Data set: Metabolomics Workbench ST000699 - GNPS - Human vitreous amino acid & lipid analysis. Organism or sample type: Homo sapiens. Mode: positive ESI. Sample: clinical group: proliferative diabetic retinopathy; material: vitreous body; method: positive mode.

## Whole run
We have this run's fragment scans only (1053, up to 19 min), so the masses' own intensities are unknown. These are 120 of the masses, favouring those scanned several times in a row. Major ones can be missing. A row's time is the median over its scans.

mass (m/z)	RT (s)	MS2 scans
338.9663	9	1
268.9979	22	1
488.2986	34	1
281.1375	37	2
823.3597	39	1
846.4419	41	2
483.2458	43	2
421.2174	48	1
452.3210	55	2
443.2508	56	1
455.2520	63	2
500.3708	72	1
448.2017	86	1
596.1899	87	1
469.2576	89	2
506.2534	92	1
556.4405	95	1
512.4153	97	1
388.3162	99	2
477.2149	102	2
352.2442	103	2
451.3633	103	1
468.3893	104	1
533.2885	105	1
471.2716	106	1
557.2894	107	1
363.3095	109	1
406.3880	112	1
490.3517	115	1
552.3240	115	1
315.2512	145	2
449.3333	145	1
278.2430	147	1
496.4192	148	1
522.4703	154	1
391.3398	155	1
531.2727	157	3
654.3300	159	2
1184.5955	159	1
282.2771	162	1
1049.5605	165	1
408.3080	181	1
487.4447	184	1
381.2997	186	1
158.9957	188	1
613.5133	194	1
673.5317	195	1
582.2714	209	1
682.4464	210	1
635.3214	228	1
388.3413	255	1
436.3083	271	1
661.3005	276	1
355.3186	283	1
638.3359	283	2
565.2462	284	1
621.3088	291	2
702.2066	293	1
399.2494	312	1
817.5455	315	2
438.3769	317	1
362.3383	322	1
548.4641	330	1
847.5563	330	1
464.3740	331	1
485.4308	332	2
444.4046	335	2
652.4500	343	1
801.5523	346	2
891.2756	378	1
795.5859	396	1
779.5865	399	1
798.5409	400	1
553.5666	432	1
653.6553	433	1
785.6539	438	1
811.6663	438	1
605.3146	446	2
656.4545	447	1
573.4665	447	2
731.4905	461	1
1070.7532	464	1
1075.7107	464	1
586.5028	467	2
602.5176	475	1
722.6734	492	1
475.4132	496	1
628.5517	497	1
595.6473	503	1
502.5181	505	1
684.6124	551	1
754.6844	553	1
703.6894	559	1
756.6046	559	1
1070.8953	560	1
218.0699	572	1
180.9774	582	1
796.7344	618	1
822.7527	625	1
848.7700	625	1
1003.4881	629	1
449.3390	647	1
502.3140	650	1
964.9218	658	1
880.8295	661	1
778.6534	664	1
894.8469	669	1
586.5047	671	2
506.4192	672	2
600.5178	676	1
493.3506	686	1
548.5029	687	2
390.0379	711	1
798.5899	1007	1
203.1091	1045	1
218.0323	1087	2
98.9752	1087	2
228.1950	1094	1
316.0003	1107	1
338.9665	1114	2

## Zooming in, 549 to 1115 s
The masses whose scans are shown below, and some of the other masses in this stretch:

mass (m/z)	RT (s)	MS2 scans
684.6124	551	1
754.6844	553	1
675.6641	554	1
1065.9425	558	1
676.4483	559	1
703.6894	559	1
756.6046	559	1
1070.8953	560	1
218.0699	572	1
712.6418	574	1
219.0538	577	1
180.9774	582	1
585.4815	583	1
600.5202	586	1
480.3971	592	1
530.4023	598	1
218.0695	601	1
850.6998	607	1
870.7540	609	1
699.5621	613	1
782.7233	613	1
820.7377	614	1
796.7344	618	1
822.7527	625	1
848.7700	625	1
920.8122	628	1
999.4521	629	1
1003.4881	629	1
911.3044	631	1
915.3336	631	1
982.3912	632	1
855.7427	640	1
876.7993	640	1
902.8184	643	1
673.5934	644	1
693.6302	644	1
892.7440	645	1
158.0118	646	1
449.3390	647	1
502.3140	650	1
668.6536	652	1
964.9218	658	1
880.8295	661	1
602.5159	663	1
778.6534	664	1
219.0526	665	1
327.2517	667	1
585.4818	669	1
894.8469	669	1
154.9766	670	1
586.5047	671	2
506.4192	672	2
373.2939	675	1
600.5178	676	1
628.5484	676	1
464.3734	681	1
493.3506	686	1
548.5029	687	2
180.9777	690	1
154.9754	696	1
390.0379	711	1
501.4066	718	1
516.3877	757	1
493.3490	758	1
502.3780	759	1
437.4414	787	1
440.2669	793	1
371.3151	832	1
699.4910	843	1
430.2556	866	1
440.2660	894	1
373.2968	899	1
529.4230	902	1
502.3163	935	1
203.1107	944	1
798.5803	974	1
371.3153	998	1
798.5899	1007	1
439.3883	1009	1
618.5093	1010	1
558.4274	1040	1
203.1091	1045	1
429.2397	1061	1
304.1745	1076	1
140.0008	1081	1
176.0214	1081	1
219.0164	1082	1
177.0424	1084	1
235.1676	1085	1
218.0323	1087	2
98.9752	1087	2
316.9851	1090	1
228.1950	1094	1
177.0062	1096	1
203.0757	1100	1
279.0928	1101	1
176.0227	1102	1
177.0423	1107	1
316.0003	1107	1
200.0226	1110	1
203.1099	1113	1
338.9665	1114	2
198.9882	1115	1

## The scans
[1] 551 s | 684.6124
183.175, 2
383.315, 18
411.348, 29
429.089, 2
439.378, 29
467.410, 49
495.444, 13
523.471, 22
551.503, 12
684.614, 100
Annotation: Lipid: TG 38:0 (C41H78O6, [M+NH4]+). Only the total of carbons and double bonds is known.
Assigned peaks: 183.175 C12H23O+; 383.315 C23H43O4+; 411.348 C25H47O4+; 439.378 C27H51O4+; 467.410 C29H55O4+; 495.444 C31H59O4+ (C10H23NO2 lost); 523.471 C33H63O4+ (C8H19NO2 lost); 551.503 C35H67O4+ (C6H15NO2 lost); 684.614 C41H82NO6+ precursor

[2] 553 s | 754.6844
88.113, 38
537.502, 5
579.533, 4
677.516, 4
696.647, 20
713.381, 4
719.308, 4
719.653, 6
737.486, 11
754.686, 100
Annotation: Mass differences fit H2O + NH3 to 719.653. Low-mass fragments fit 88.113 C5H14N+.

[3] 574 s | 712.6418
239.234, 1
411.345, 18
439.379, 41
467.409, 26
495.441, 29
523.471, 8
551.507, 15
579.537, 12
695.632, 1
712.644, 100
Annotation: Level 3: TG 40:0 | C43H82O6 | [M+NH4]+. Sum composition; the individual chains are not resolved.
Assigned peaks: 411.345 C25H47O4+; 439.379 C27H51O4+; 467.409 C29H55O4+; 495.441 C31H59O4+; 523.471 C33H63O4+ (C10H23NO2 lost); 551.507 C35H67O4+ (C8H19NO2 lost); 579.537 C37H71O4+ (C6H15NO2 lost); 712.644 C43H86NO6+ precursor

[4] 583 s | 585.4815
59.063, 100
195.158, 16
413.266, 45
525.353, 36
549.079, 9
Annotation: Composition C33H65N2O6+; not identified further. This ion alone may not settle the call.

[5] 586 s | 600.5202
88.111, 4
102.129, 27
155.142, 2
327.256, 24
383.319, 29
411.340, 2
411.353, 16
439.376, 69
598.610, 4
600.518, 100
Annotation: Composition C35H70NO6+; not identified further. Estimated probability 1.00.
Assigned peaks: 327.256 C22H33NO+•; 383.319 C23H43O4+; 439.376 C27H51O4+ (C8H19NO2 lost); 600.518 C35H70NO6+ precursor

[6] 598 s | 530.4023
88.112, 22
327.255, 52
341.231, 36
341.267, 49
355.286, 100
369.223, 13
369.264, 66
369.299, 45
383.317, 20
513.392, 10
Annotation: Low-mass fragments fit 88.112 C5H14N+.

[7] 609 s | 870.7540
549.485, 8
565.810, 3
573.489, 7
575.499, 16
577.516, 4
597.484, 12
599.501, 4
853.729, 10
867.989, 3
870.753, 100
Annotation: Level 3: TG 52:5 | C55H96O6 | [M+NH4]+. Only the total of carbons and double bonds is known.
Assigned peaks: 549.485 C35H65O4+; 573.489 C37H65O4+; 577.516 C37H69O4+; 597.484 C39H65O4+; 599.501 C39H67O4+; 853.729 C55H97O6+ (NH3 lost); 870.753 C55H100NO6+ precursor

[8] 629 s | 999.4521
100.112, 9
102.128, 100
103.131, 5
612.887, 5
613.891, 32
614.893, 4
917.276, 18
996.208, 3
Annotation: Low-mass fragments fit 102.128 C6H16N+, 100.112 C6H14N+.

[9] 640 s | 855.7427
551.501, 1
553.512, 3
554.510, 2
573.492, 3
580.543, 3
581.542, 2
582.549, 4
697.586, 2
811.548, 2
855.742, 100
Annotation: Tentative composition C55H99O6+.

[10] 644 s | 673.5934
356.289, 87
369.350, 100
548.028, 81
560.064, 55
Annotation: A weak lead: CE 20:4, C47H76O2, [M+H]+.

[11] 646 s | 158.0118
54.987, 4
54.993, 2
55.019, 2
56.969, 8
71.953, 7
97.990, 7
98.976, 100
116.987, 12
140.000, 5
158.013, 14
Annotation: Likely inorganic or metal-containing ion. Estimated probability 0.80.

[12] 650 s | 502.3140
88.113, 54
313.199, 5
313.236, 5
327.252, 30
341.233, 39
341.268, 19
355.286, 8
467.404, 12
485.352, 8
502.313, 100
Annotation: Low-mass fragments fit 88.113 C5H14N+. Ranked ion formulas (unconfirmed): C29H44NO6+, score 0.38.

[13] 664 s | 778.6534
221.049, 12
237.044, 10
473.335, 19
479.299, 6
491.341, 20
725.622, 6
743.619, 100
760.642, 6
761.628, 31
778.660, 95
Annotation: Mass differences fit NH3 to 761.628, H2O + NH3 to 743.619.

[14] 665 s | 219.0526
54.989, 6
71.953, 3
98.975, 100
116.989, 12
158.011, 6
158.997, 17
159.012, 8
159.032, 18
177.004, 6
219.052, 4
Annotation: Likely metal adduct ion. Estimated probability 0.60.

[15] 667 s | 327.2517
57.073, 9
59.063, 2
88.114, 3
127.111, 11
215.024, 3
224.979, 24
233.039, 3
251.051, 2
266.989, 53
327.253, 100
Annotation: Tentative composition C19H35O4+. The call may need more than this one scan.

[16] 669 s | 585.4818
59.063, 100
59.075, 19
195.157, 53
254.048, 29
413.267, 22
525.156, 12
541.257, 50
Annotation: Tentative composition C33H65N2O6+. This ion alone may not settle the call.

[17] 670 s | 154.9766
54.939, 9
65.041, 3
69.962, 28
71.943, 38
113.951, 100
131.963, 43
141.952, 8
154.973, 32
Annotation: Likely inorganic or metal-containing ion. Estimated probability 0.80.

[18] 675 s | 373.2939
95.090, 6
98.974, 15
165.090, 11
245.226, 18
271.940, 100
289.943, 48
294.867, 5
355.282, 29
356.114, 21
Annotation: Tentative composition C21H41O5+. This ion alone may not settle the call. Much of the strong signal is not assigned to this ion.

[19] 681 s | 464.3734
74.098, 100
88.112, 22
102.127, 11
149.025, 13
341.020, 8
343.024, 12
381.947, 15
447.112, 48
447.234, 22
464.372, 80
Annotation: Tentative composition C28H50NO4+. A better scan would help confirm this.

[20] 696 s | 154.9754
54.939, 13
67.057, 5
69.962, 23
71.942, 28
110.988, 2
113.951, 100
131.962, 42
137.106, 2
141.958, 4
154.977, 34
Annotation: Likely inorganic or metal-containing ion. Estimated probability 0.80.

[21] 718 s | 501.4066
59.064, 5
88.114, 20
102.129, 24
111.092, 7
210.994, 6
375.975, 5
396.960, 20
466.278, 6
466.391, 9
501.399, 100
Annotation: Low-mass fragments fit 111.092 C6H11N2+, 102.129 C6H16N+.

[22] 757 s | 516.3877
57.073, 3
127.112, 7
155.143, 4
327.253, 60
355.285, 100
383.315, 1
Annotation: Ranked ion formulas (unconfirmed): C28H54NO7+, score 0.65. If C28H54NO7+: assigned product ions: 355.285 C21H39O4+, 327.253 C19H35O4+, 127.112 C8H15O+.

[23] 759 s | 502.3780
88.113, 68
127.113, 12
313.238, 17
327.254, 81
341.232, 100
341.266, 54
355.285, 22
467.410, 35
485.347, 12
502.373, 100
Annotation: Low-mass fragments fit 88.113 C5H14N+.

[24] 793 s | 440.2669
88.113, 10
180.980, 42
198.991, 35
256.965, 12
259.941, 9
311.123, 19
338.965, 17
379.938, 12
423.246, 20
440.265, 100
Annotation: Low-mass fragments fit 88.113 C5H14N+.

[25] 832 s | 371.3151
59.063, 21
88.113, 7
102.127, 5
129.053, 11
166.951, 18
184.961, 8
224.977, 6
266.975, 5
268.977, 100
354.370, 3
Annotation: Low-mass fragments fit 102.127 C6H16N+, 88.113 C5H14N+.

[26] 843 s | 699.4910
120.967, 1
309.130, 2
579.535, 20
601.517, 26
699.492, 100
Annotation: A weak lead: PA 34:0, C37H73O8P, [M+Na]+. Estimated probability 0.70.
Assigned peaks: 579.535 C35H72NaO4+ (C2HO4P lost); 601.517 C37H70NaO4+ (H3PO4 lost); 699.492 C37H73NaO8P+ precursor

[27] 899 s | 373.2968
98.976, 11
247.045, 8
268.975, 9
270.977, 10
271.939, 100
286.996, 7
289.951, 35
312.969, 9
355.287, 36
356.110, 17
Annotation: Tentative composition C21H41O5+. Much of the strong signal is not assigned to this ion.

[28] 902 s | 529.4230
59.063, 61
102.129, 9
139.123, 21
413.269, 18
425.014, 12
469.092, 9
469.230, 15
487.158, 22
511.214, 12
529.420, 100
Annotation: Low-mass fragments fit 139.123 C8H15N2+, 102.129 C6H16N+.

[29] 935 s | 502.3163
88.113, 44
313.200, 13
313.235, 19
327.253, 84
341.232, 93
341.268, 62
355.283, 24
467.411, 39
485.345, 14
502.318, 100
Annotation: Ranked ion formulas (unconfirmed): C29H44NO6+, score 0.58. If C29H44NO6+: assigned product ions: 355.283 C21H39O4+, 341.268 C20H37O4+, 341.232 C19H33O5+, 327.253 C19H35O4+, 313.235 C18H33O4+, 313.200 C17H29O5+.

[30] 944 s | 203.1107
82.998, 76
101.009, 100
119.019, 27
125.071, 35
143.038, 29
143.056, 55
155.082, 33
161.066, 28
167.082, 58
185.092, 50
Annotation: Unknown.

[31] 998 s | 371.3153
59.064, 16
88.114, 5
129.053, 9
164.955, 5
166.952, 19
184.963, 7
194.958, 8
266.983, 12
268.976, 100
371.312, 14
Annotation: Tentative composition C22H43O4+. The call may need more than this one scan. Much of the strong signal is not assigned to this ion.

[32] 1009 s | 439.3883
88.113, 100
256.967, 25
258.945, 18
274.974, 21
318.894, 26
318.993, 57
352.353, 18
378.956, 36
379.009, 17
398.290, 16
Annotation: Low-mass fragments fit 88.113 C5H14N+.

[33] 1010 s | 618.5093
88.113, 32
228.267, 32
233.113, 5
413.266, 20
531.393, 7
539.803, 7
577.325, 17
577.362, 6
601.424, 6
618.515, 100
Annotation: Low-mass fragments fit 88.113 C5H14N+.

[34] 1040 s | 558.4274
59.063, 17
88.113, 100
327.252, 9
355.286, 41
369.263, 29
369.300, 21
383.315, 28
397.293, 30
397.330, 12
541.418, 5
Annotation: Low-mass fragments fit 88.113 C5H14N+. Ranked ion formulas (unconfirmed): C31H61NO5P+, score 0.32.

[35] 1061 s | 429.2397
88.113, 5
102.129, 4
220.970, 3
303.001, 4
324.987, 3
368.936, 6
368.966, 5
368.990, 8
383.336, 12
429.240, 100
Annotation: Low-mass fragments fit 102.129 C6H16N+, 88.113 C5H14N+.

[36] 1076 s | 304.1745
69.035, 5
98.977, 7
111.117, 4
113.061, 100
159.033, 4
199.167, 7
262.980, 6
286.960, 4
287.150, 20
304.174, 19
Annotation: Tentative composition C14H26NO6+. The call may need more than this one scan. Estimated probability 0.61.
Assigned peaks: 69.035 C4H5O+; 111.117 C8H15+ (C6H11NO6 lost); 113.061 C6H9O2+ (C8H17NO4 lost); 287.150 C14H23O6+ (NH3 lost); 304.174 C14H26NO6+ precursor
Chance of each structure for C14H22O6 [M+NH4]+: C=C(C)C(=O)OCCOCCOCCOC(=O)C(=C)C: 33%; none of these: 67%

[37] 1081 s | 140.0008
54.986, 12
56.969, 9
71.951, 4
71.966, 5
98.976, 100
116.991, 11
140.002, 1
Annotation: Likely inorganic or metal-containing ion. Estimated probability 0.80.

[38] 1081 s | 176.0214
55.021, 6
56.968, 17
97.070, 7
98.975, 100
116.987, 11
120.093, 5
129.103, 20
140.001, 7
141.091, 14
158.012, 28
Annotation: Reads as calcium adduct ion (CaC4H10NO4+). Estimated probability 0.54.

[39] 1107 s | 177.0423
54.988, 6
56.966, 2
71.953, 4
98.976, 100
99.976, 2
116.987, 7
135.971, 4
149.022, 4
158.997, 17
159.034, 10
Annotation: Likely metal adduct ion. Estimated probability 0.84.

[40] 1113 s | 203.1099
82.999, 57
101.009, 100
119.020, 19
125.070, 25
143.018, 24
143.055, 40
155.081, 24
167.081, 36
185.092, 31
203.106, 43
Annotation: Not annotated.

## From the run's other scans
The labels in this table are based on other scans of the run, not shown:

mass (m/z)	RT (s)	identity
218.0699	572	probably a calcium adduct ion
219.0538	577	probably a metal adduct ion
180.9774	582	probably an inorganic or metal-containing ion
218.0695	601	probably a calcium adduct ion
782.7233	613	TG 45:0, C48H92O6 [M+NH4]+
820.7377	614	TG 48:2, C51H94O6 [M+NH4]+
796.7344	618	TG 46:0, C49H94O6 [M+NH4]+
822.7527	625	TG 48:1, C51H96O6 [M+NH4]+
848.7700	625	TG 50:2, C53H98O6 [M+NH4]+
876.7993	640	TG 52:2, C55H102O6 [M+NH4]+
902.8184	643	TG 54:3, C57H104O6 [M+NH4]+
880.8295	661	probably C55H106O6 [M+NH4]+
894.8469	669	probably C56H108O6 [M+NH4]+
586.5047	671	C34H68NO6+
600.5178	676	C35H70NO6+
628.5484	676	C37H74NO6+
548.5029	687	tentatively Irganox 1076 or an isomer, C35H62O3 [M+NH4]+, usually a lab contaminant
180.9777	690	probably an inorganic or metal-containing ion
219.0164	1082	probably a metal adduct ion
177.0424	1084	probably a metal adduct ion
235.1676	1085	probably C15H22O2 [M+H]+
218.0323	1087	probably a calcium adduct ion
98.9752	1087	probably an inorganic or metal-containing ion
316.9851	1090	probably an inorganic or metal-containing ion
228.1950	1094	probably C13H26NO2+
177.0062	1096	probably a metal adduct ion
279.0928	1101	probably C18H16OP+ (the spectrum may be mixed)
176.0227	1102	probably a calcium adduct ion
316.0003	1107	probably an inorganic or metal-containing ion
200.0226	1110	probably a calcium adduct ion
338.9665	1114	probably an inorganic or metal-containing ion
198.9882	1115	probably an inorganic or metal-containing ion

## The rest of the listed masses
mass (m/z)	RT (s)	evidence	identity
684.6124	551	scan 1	TG 38:0, C41H78O6 [M+NH4]+
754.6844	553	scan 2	unknown
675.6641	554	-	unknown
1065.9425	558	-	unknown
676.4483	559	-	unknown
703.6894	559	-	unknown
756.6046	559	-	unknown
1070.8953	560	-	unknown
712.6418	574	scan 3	TG 40:0, C43H82O6 [M+NH4]+
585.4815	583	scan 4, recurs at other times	probably C33H65N2O6+ (perhaps background, or a peak's tail)
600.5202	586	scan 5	C35H70NO6+
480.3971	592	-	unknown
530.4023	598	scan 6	unknown
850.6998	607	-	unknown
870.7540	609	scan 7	TG 52:5, C55H96O6 [M+NH4]+
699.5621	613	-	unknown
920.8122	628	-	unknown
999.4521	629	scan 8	unknown
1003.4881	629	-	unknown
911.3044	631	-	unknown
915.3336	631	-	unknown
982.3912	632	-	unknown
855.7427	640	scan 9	tentatively C55H99O6+
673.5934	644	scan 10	tentatively CE 20:4, C47H76O2 [M+H]+
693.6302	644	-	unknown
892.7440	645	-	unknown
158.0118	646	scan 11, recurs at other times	probably an inorganic or metal-containing ion (perhaps background, or a peak's tail)
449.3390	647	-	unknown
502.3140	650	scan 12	unknown
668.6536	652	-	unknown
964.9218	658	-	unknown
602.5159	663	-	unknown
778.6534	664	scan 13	unknown
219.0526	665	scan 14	probably a metal adduct ion
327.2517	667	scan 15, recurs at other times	tentatively C19H35O4+ (perhaps background, or a peak's tail)
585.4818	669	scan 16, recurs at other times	tentatively C33H65N2O6+ (perhaps background, or a peak's tail)
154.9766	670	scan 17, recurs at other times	probably an inorganic or metal-containing ion (perhaps background, or a peak's tail)
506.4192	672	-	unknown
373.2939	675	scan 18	tentatively C21H41O5+ (the spectrum may be mixed)
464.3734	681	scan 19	tentatively C28H50NO4+
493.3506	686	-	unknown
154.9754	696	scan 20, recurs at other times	probably an inorganic or metal-containing ion (perhaps background, or a peak's tail)
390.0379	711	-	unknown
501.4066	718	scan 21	unknown
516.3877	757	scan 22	unknown
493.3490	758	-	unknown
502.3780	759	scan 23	unknown
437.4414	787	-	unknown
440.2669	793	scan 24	unknown
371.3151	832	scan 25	unknown
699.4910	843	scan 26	tentatively PA 34:0, C37H73O8P [M+Na]+
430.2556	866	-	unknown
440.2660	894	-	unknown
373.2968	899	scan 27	tentatively C21H41O5+ (the spectrum may be mixed)
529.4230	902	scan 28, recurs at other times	unknown (perhaps background, or a peak's tail)
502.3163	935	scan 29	unknown
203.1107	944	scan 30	unknown
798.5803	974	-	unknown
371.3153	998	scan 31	tentatively C22H43O4+ (the spectrum may be mixed)
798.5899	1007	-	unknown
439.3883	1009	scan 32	unknown
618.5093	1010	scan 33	unknown
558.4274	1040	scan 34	unknown
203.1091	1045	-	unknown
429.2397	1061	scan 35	unknown
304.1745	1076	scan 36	tentatively C14H26NO6+
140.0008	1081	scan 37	probably an inorganic or metal-containing ion
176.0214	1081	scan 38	probably a calcium adduct ion
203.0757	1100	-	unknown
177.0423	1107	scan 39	probably a metal adduct ion
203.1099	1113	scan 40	unknown